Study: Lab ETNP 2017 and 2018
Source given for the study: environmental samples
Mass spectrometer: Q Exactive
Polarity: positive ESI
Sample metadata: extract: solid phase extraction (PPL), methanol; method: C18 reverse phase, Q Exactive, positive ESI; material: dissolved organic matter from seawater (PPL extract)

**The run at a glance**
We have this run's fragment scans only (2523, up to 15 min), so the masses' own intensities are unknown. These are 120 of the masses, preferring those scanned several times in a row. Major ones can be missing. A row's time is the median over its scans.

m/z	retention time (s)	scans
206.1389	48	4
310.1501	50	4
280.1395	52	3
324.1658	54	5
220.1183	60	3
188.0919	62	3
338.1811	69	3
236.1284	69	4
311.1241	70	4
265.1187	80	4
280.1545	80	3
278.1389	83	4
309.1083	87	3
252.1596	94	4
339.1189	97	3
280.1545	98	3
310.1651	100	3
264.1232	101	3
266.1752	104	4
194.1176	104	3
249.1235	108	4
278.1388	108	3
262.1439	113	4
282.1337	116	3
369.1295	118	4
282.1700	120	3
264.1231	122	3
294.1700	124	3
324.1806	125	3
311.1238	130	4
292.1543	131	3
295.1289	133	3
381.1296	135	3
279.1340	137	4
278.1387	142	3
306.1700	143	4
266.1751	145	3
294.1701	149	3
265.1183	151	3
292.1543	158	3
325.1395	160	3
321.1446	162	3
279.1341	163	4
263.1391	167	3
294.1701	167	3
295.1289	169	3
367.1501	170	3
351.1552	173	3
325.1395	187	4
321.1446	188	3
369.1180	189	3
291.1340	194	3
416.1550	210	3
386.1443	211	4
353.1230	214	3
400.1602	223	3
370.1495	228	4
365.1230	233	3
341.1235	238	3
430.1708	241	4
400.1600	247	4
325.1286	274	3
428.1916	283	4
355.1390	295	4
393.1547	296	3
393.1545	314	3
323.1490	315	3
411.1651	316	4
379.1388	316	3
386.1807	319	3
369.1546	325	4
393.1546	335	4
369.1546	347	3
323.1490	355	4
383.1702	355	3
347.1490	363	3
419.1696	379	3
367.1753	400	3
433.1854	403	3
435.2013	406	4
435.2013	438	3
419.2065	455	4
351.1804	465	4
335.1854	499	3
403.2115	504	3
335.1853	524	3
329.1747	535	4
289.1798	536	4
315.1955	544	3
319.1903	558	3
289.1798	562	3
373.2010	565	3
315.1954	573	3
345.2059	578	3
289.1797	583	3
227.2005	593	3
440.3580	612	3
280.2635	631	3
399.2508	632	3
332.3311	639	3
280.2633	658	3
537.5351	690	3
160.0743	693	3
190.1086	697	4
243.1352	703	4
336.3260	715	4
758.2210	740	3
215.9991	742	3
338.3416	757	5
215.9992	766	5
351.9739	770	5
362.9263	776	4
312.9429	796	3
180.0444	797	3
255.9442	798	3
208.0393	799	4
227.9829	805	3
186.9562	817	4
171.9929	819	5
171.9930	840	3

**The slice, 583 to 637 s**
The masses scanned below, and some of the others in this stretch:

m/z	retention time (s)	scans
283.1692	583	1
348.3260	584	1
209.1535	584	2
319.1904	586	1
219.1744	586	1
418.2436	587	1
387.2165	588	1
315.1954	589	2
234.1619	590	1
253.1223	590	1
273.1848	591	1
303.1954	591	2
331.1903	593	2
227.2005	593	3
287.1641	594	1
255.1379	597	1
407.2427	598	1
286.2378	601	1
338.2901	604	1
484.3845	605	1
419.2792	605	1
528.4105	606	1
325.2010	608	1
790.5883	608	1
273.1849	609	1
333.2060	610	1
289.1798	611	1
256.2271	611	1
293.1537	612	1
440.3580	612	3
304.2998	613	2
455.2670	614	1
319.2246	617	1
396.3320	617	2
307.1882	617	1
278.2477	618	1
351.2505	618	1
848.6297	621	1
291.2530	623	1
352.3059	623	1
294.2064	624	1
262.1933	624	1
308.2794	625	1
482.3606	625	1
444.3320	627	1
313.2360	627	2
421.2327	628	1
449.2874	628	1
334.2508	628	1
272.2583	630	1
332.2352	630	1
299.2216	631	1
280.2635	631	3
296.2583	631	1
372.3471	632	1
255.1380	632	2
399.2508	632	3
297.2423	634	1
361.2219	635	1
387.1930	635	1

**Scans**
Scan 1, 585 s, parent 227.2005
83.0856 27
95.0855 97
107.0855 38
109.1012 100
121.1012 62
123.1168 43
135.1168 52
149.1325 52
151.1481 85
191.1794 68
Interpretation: Composition C14H27O2+; not identified further. Estimated probability 1.00.

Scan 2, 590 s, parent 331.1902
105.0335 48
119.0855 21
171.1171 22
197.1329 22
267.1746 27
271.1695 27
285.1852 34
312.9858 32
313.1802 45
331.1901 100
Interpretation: Composition C20H27O4+; not identified further. Estimated probability 1.00.

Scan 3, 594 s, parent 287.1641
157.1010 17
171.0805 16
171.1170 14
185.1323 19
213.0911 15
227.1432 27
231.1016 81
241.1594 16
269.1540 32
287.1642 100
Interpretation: Fragment formulas: 269.1540 C18H21O2+, 231.1016 C14H15O3+, 227.1432 C16H19O+. Composition C18H23O3+; not identified further. Estimated probability 1.00.

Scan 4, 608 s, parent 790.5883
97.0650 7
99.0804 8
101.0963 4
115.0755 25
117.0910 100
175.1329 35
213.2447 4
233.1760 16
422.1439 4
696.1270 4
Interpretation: Likely CC(O)COC(C)COC(C)COC(C)COC(C)COC(C)COC(C)COC(C)COC(C)COC(C)COC(C)COC(C)COC(C)CO (C39H80O14, [M+NH4]+). Estimated probability 0.75.
Possible structures for C39H80O14 [M+NH4]+ (probability):
- CC(O)COC(C)COC(C)COC(C)COC(C)COC(C)COC(C)COC(C)COC(C)COC(C)COC(C)COC(C)COC(C)CO, p=75%
- none of these, p=25%

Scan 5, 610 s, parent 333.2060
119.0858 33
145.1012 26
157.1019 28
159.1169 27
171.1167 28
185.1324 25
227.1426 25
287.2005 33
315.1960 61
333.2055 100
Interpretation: Precursor loses H2O to 315.1960, CH2O2 to 287.2005. Likely formula C20H28O4 ([M+H]+, ion C20H29O4+). Estimated probability 0.83.

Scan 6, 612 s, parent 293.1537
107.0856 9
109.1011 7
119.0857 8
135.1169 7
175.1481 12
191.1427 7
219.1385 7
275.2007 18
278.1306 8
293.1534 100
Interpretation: Composition C20H21O2+; not identified further. Another ion of the same compound would help confirm this. Estimated probability 0.93.

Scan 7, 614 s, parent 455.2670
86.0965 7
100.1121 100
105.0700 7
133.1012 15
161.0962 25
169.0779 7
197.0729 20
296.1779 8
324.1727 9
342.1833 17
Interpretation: Fragments with one fitting formula: 133.1012 C10H13+, 105.0700 C8H9+, 100.1121 C6H14N+, 86.0965 C5H12N+.

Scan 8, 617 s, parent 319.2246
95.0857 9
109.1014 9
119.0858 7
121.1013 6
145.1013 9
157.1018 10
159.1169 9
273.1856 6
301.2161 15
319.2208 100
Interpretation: Fragments with one fitting formula: 121.1013 C9H13+, 119.0858 C9H11+, 109.1014 C8H13+, 95.0857 C7H11+.

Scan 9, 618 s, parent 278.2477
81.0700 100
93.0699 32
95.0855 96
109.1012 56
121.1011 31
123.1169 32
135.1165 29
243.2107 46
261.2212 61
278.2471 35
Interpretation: Precursor loses NH3 to 261.2212, H2O + NH3 to 243.2107. Assigned product ions: 261.2212 C18H29O+, 95.0855 C7H11+, 81.0700 C6H9+. Likely the lipid FA 18:3 amide (C18H31NO, [M+H]+). Estimated probability 0.75.

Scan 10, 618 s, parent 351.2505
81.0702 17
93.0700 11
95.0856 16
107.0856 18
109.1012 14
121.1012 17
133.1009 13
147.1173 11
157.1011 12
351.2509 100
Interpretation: Likely the lipid MG 16:1 (C19H36O4, [M+Na]+). Another ion of the same compound would help confirm this. Estimated probability 0.72.

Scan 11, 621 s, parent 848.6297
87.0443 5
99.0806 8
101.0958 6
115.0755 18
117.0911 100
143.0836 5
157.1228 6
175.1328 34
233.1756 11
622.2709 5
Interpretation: Likely CC(O)COC(C)COC(C)COC(C)COC(C)COC(C)COC(C)COC(C)COC(C)COC(C)COC(C)COC(C)COC(C)COC(C)CO (C42H86O15, [M+NH4]+). Estimated probability 0.78.
Possible structures for C42H86O15 [M+NH4]+ (probability):
- CC(O)COC(C)COC(C)COC(C)COC(C)COC(C)COC(C)COC(C)COC(C)COC(C)COC(C)COC(C)COC(C)COC(C)CO, p=78%
- none of these, p=22%

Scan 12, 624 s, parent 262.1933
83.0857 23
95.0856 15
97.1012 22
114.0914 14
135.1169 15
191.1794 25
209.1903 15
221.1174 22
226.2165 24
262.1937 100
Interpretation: Precursor loses HCl to 226.2165. Fragments with one fitting formula: 135.1169 C10H15+, 114.0914 C6H12NO+, 97.1012 C7H13+, 95.0856 C7H11+, 83.0857 C6H11+.

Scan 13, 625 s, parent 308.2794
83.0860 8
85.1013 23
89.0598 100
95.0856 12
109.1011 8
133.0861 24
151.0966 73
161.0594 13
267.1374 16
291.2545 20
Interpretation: Peaks explained: 151.0966 C6H15O4+, 95.0856 C7H11+, 85.1013 C6H13+. Tentatively 2-[2-(2-decoxyethoxy)ethoxy]ethanol, CCCCCCCCCCOCCOCCOCCO or a related isomer (C16H34O4, [M+NH4]+). Estimated probability 0.54.

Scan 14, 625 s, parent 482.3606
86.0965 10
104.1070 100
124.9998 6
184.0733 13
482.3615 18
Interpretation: Fragment formulas: 184.0733 C5H15NO4P+, 124.9998 C2H6O4P+, 104.1070 C5H14NO+, 86.0965 C5H12N+. Likely the lipid LPC O-16:0 (C24H52NO6P, [M+H]+). Estimated probability 0.84.

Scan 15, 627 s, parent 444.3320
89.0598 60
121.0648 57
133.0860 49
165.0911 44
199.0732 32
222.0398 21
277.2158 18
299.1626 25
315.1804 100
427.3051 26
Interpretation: Precursor loses NH3 to 427.3051. Tentatively CC(C)(C)CC(C)(C)c1ccc(OCCOCCOCCOCCOCCO)cc1 or a related isomer (C24H42O6, [M+NH4]+). Estimated probability 0.52.
Possible structures for C24H42O6 [M+NH4]+ (probability):
- CC(C)(C)CC(C)(C)c1ccc(OCCOCCOCCOCCOCCO)cc1, p=35%
- none of these, p=65%

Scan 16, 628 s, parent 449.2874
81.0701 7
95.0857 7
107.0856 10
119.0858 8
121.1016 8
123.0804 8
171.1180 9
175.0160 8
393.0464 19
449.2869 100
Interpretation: Appears at about the same time as scan 15, and the two masses fit one molecule, C24H42O6, as [M+NH4]+ there and [M+Na]+ here. So this ion is probably C24H42NaO6+.

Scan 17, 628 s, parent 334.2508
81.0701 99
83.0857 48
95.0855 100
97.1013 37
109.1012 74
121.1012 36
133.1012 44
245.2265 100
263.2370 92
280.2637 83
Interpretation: Fragments with one fitting formula: 133.1012 C10H13+, 109.1012 C8H13+, 95.0855 C7H11+, 83.0857 C6H11+, 81.0701 C6H9+.

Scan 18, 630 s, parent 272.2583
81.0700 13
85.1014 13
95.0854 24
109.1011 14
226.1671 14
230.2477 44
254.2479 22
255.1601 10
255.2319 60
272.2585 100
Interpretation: Precursor loses NH3 to 255.2319, H2O to 254.2479, C2H2O to 230.2477. Fragment formulas: 255.2319 C16H31O2+, 230.2477 C14H32NO+, 95.0854 C7H11+. Tentatively Myristoyl Ethanolamide, CCCCCCCCCCCCCC(=O)NCCO or a related isomer (C16H33NO2, [M+H]+). Estimated probability 0.70.
Possible structures for C16H33NO2 [M+H]+ (probability):
- Myristoyl Ethanolamide, CCCCCCCCCCCCCC(=O)NCCO, p=12%
- none of these, p=88%

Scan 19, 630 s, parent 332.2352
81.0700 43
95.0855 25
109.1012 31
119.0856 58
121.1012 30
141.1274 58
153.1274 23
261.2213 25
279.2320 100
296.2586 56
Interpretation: Precursor loses HCl to 296.2586. Fragments with one fitting formula: 141.1274 C9H17O+, 121.1012 C9H13+, 119.0856 C9H11+, 109.1012 C8H13+, 81.0700 C6H9+.

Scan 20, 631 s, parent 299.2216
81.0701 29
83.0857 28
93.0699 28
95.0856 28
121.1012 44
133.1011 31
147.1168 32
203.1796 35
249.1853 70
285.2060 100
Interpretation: Assigned product ions: 285.2060 C16H29O4+, 249.1853 C16H25O2+, 203.1796 C15H23+, 147.1168 C11H15+, 133.1011 C10H13+, 121.1012 C9H13+. A weak lead: FA 16:2;O2 methyl ester, C17H30O4, [M+H]+. Estimated probability 0.54.

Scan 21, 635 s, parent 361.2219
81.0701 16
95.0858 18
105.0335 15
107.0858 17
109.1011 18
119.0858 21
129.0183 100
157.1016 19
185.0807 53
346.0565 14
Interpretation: Assigned ions: 185.0807 C9H13O4+, 157.1016 C12H13+, 129.0183 C5H5O4+, 119.0858 C9H11+. Tentatively Tributyl citrate, CCCCOC(=O)CC(O)(CC(=O)OCCCC)C(=O)OCCCC (C18H32O7, [M+H]+). Estimated probability 0.62.
Possible structures for C18H32O7 [M+H]+ (probability):
- Tributyl citrate, CCCCOC(=O)CC(O)(CC(=O)OCCCC)C(=O)OCCCC, p=62%
- none of these, p=38%

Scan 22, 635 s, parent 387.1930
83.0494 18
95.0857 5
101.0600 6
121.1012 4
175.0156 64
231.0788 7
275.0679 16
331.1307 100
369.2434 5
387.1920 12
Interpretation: Precursor loses C4H8 to 331.1307. Tentative composition C21H27N2O5+. This scan alone may not settle the call.

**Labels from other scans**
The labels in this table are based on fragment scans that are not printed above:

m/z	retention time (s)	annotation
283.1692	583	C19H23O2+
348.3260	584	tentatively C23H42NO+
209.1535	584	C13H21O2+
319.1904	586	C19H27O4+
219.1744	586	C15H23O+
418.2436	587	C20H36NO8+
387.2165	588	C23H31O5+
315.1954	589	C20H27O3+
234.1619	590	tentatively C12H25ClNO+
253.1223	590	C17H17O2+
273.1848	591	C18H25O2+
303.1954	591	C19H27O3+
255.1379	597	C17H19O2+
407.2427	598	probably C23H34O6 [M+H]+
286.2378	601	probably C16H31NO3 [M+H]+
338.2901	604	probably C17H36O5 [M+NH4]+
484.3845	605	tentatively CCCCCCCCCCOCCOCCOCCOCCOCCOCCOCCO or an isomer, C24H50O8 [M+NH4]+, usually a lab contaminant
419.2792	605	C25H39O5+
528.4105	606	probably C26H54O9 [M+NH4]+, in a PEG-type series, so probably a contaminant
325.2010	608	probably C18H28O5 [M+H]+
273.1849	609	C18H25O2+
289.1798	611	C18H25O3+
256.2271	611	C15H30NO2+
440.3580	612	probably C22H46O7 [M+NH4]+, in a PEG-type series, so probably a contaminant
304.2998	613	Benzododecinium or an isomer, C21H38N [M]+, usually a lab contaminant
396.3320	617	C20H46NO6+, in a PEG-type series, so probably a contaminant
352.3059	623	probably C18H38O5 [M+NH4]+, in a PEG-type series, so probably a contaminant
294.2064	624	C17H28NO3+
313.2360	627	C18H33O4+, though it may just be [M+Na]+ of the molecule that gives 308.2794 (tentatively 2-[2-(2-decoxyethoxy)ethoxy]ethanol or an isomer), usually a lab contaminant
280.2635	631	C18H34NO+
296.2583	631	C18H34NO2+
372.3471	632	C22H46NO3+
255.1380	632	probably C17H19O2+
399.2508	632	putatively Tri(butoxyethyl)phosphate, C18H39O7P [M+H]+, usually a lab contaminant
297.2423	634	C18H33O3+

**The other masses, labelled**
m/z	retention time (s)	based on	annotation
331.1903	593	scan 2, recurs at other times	C20H27O4+ (perhaps background, or a peak's tail)
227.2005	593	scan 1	C14H27O2+
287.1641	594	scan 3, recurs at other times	C18H23O3+ (perhaps background, or a peak's tail)
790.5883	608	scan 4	likely CC(O)COC(C)COC(C)COC(C)COC(C)COC(C)COC(C)COC(C)COC(C)COC(C)COC(C)COC(C)COC(C)CO, C39H80O14 [M+NH4]+, usually a lab contaminant
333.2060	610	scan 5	probably C20H28O4 [M+H]+
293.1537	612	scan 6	probably C20H21O2+
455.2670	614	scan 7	unknown
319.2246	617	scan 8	unknown
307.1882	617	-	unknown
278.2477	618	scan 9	likely FA 18:3 amide, C18H31NO [M+H]+
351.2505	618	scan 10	likely MG 16:1, C19H36O4 [M+Na]+
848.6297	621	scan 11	likely CC(O)COC(C)COC(C)COC(C)COC(C)COC(C)COC(C)COC(C)COC(C)COC(C)COC(C)COC(C)COC(C)COC(C)CO, C42H86O15 [M+NH4]+, usually a lab contaminant
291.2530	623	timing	probably [M+H]+ of the molecule that gives 308.2794 (tentatively 2-[2-(2-decoxyethoxy)ethoxy]ethanol or an isomer), usually a lab contaminant
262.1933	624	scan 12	unknown
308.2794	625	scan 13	tentatively 2-[2-(2-decoxyethoxy)ethoxy]ethanol or an isomer, C16H34O4 [M+NH4]+, usually a lab contaminant
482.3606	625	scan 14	likely LPC O-16:0, C24H52NO6P [M+H]+
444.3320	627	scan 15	tentatively CC(C)(C)CC(C)(C)c1ccc(OCCOCCOCCOCCOCCO)cc1 or an isomer, C24H42O6 [M+NH4]+, usually a lab contaminant
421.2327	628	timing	probably [M+Na]+ of the molecule that gives 399.2508 (putatively Tri(butoxyethyl)phosphate), usually a lab contaminant
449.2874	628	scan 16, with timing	probably [M+Na]+ of the molecule that gives 444.3320 (tentatively CC(C)(C)CC(C)(C)c1ccc(OCCOCCOCCOCCOCCO)cc1 or an isomer), usually a lab contaminant
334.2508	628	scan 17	unknown
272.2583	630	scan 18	tentatively Myristoyl Ethanolamide or an isomer, C16H33NO2 [M+H]+
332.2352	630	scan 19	unknown
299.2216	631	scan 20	tentatively FA 16:2;O2 methyl ester, C17H30O4 [M+H]+
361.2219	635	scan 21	tentatively Tributyl citrate, C18H32O7 [M+H]+, usually a lab contaminant
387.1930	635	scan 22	tentatively C21H27N2O5+

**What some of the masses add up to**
- At 625 s, 2 masses probably come from one molecule, tentatively 2-[2-(2-decoxyethoxy)ethoxy]ethanol or an isomer (C16H34O4), usually a lab contaminant: 308.2794 [M+NH4]+ and 291.2530 [M+H]+.
- At 627 s, 2 masses probably come from one molecule, tentatively CC(C)(C)CC(C)(C)c1ccc(OCCOCCOCCOCCOCCO)cc1 or an isomer (C24H42O6), usually a lab contaminant: 444.3320 [M+NH4]+ and 449.2874 [M+Na]+.
- At 632 s, 2 masses probably come from one molecule, putatively Tri(butoxyethyl)phosphate (C18H39O7P), usually a lab contaminant: 399.2508 [M+H]+ and 421.2327 [M+Na]+.